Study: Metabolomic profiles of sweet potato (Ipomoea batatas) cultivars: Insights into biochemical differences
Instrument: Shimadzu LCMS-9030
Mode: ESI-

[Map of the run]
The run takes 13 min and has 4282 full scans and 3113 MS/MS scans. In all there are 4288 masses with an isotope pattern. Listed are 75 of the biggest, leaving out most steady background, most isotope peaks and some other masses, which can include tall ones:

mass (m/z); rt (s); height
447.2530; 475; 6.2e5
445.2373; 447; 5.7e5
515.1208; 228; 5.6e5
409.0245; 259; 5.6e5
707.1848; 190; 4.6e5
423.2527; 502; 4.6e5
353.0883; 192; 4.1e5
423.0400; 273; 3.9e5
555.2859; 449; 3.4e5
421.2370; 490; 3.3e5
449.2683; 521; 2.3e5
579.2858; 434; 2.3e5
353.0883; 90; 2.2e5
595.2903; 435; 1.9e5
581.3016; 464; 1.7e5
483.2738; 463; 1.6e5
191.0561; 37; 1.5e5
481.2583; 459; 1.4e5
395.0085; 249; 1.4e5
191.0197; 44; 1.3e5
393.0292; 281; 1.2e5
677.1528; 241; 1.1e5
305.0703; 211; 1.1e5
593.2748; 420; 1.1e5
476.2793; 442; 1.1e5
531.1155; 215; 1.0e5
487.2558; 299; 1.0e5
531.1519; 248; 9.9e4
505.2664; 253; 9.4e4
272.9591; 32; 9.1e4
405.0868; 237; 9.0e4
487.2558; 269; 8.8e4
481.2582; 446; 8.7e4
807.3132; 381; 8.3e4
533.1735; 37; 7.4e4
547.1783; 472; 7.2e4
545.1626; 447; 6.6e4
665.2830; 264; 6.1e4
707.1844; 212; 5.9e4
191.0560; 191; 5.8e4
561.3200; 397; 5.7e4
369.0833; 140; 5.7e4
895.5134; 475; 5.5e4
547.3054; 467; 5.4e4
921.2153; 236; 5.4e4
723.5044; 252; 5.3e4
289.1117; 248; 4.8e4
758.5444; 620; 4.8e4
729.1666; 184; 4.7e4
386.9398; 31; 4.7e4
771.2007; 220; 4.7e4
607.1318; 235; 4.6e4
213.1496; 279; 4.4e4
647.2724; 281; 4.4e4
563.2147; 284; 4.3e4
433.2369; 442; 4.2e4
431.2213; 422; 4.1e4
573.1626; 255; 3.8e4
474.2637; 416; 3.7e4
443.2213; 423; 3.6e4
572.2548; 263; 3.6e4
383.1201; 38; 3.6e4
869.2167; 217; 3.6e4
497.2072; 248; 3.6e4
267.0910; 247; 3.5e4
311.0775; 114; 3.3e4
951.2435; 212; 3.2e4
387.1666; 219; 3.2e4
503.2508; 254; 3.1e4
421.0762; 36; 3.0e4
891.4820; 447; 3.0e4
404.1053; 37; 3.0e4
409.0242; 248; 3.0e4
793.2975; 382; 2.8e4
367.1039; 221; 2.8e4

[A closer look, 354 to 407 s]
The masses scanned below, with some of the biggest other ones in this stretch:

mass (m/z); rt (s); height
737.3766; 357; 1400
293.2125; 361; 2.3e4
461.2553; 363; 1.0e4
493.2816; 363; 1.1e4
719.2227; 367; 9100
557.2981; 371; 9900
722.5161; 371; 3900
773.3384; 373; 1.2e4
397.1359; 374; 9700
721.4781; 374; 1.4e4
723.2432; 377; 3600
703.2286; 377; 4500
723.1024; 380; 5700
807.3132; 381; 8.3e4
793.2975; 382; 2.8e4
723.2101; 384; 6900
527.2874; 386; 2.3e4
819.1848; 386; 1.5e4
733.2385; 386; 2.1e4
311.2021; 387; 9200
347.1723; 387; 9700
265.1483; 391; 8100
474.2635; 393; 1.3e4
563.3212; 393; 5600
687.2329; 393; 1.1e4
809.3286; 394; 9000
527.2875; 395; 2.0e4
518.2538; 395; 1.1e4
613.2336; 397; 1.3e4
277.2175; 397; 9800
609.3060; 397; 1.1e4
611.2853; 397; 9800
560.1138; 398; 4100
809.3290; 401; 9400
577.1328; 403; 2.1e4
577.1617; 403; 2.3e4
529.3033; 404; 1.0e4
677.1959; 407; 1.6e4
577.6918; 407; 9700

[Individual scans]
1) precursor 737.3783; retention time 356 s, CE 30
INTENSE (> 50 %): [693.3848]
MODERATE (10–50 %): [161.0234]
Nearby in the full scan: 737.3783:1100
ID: Best ion formula, uncertain: C38H57O14-. A better scan would help confirm this. Estimated probability 0.73.
Assigned peaks: 161.0234 C9H5O3-; 693.3848 C37H57O12- (CO2 lost)

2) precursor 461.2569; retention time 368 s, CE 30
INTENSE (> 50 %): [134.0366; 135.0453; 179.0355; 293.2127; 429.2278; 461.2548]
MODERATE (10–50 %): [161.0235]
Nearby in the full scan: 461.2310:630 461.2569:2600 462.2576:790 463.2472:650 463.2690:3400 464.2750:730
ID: Best ion formula, uncertain: C26H37O7-. Estimated probability 0.51.
Assigned peaks: 134.0366 C8H6O2-•; 135.0453 C8H7O2-; 161.0235 C9H5O3-; 179.0355 C9H7O4-; 293.2127 C18H29O3- (C8H8O4 lost); 429.2278 C25H33O6- (CH4O lost); 461.2548 C26H37O7- (precursor)

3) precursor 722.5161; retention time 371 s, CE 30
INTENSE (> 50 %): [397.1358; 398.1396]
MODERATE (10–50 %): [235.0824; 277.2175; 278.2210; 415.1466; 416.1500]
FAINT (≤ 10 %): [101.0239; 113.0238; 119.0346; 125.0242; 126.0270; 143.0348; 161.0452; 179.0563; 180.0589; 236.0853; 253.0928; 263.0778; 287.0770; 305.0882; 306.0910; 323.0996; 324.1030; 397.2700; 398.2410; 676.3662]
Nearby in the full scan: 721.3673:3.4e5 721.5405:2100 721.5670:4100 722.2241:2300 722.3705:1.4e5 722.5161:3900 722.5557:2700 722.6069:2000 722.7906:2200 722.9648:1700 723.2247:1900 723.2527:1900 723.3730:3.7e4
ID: Low-mass fragments fit 125.0242 C6H5O3-, 101.0239 C4H5O3-. The spectrum may be mixed.

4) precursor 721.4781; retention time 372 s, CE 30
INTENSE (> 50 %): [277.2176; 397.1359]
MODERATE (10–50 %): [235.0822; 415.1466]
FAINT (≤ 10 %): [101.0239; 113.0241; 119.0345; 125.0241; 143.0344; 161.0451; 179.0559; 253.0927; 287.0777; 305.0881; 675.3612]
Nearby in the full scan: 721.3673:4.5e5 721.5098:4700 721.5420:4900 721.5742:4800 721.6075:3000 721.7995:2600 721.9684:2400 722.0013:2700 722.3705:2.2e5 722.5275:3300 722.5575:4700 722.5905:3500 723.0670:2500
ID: Ranked ion formulas (unconfirmed): C36H70N2O10P- 0.22. The spectrum may be mixed.

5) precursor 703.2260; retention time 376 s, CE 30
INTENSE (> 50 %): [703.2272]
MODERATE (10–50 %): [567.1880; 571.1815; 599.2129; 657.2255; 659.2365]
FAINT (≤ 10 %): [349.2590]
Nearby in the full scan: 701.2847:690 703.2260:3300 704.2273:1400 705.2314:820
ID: Losses from the precursor: CO2 to 659.2365, C5H8O4 to 571.1815. Ranked ion formulas (unconfirmed): C26H45N2O16P2- 0.24.

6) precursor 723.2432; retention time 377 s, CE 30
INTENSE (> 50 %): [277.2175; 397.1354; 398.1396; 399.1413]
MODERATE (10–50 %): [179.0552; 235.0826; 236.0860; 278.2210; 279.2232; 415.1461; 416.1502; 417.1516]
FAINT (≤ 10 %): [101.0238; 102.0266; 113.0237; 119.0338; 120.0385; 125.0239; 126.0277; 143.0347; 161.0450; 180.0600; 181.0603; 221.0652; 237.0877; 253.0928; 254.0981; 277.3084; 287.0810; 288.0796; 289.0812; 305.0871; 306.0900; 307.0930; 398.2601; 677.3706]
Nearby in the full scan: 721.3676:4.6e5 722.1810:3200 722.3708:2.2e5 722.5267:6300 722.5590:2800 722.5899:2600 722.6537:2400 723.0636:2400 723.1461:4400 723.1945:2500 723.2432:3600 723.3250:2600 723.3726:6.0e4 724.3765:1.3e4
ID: Low-mass fragments fit 113.0237 C5H5O3-, 101.0238 C4H5O3-. The spectrum may be mixed.

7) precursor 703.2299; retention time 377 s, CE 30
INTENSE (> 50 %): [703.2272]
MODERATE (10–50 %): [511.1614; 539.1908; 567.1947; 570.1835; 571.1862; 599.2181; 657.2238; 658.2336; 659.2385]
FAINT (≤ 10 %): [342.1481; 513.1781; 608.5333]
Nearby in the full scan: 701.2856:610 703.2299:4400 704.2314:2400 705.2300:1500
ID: Losses from the precursor: CO2 to 659.2385, CH2O2 to 657.2238, C5H8O4 to 571.1862. Ranked ion formulas (unconfirmed): C39H40ClO10- 0.14.

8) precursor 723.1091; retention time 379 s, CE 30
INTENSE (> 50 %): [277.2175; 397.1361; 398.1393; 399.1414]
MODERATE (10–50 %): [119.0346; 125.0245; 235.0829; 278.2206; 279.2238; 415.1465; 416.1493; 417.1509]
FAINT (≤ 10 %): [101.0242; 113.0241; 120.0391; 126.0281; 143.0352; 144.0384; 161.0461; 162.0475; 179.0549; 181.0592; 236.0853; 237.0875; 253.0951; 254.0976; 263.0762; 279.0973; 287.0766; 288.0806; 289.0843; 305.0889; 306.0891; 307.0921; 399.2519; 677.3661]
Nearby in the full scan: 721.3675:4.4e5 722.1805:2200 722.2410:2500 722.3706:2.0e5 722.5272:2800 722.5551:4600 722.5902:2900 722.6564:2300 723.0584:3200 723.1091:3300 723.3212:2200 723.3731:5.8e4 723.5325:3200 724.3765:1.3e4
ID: Low-mass fragments fit 125.0245 C6H5O3-, 101.0242 C4H5O3-. The spectrum may be mixed.

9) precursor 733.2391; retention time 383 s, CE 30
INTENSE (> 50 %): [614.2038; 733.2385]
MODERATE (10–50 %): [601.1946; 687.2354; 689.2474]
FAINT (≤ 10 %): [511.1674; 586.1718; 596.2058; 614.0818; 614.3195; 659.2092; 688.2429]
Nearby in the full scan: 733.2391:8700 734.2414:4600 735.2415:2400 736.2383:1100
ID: Losses from the precursor: CO2 to 689.2474, C5H8O4 to 601.1946.

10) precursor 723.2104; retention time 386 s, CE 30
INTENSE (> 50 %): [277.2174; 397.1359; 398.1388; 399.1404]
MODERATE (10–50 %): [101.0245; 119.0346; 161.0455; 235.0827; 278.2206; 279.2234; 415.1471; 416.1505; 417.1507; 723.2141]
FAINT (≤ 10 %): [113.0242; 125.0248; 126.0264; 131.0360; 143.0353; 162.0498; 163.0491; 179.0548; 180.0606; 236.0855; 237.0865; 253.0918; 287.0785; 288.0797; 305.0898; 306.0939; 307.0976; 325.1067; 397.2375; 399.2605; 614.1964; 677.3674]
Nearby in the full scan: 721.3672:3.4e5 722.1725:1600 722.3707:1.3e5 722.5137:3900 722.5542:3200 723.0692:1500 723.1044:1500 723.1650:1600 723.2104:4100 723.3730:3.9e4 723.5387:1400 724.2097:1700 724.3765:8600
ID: Low-mass fragments fit 125.0248 C6H5O3-, 113.0242 C5H5O3-, 101.0245 C4H5O3-. The spectrum may be mixed.

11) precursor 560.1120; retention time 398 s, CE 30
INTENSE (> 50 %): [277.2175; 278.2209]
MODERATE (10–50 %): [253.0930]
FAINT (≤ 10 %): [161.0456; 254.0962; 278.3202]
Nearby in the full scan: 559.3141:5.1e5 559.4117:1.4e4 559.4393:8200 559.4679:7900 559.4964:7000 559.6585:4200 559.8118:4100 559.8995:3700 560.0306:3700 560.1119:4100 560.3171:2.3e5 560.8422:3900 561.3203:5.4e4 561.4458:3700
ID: Likely multiply charged ion. This ion alone may not settle the call. Estimated probability 0.90. The spectrum may be mixed.

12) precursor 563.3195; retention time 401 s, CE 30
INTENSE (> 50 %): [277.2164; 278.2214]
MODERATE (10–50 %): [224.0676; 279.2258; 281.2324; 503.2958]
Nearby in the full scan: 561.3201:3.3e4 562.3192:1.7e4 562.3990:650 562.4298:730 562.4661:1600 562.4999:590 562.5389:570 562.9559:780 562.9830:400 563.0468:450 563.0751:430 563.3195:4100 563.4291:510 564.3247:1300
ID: The ion is C27H49NO9P-. What was isolated is the M+1 isotope of that ion. The spectrum may be mixed.

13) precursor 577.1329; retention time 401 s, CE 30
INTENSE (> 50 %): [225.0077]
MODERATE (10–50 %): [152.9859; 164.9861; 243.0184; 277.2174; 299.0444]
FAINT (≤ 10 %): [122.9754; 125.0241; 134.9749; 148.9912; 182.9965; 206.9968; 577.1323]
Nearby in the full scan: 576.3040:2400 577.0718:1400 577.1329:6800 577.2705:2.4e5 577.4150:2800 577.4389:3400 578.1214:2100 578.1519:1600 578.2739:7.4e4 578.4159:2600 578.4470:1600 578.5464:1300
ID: Ranked ion formulas (unconfirmed): C26H29N2O9S2- 0.37. The spectrum may be mixed.

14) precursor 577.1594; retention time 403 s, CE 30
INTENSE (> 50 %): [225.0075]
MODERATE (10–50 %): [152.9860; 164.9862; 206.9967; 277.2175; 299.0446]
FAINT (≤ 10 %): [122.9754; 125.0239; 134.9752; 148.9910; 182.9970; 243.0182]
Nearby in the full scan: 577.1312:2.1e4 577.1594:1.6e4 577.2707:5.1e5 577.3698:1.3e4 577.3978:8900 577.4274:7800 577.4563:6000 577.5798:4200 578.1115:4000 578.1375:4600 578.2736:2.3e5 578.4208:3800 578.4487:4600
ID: Ranked ion formulas (unconfirmed): C24H33O14S- 0.88. If right, neutral C24H34O14S, [M-H]-. Assuming C24H33O14S-: assigned product ions: 299.0446 C9H15O9S-, 277.2175 C18H29O2-, 243.0182 C6H11O8S-, 225.0075 C6H9O7S-, 206.9967 C6H7O6S-, 182.9970 C4H7O6S-, 164.9862 C4H5O5S-, 152.9860 C3H5O5S-, 148.9910 C4H5O4S-, 125.0239 C6H5O3-, 122.9754 C2H3O4S-. The spectrum may be mixed.

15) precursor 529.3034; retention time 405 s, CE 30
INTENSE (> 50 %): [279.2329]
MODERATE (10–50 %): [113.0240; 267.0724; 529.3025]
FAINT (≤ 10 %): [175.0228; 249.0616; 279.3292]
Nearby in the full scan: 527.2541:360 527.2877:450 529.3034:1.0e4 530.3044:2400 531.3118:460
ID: Ion C27H45O10-, likely [M-H]- of C27H46O10; structure open. Estimated probability 0.95.
Possible structures for C27H46O10 [M-H]- (probability): 0.16 CCCCCC=CCC=CCCCCCCCC(=O)OCC(O)COC1OC(C(=O)O)C(O)C(O)C1O; 0.84 something else
Assigned peaks: 113.0240 C5H5O3-; 249.0616 C9H13O8-; 267.0724 C9H15O9-; 279.2329 C18H31O2-; 529.3025 C27H45O10- (precursor)

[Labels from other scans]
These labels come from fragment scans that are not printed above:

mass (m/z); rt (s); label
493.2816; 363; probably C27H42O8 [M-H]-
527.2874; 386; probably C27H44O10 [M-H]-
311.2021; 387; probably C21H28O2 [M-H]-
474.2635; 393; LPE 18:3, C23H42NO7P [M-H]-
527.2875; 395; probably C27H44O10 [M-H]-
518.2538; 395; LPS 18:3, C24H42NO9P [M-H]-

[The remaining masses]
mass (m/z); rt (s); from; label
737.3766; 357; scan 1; tentatively C38H57O14-
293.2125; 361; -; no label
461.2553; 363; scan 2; tentatively C26H37O7-
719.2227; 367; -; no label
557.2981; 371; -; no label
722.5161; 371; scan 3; no label
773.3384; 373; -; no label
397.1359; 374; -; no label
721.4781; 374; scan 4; no label
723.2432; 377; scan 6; no label
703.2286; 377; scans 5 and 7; no label
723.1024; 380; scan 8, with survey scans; probably an isotope peak of 722.7797
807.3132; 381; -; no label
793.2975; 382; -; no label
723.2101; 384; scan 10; no label
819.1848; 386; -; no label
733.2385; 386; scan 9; no label
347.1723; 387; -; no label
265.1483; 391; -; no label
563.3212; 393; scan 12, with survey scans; probably an isotope peak of 561.3200
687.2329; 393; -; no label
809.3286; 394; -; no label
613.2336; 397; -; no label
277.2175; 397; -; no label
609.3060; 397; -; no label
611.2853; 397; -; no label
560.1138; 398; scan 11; probably a multiply charged ion
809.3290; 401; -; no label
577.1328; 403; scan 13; no label
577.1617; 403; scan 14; no label
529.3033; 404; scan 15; probably C27H46O10 [M-H]-
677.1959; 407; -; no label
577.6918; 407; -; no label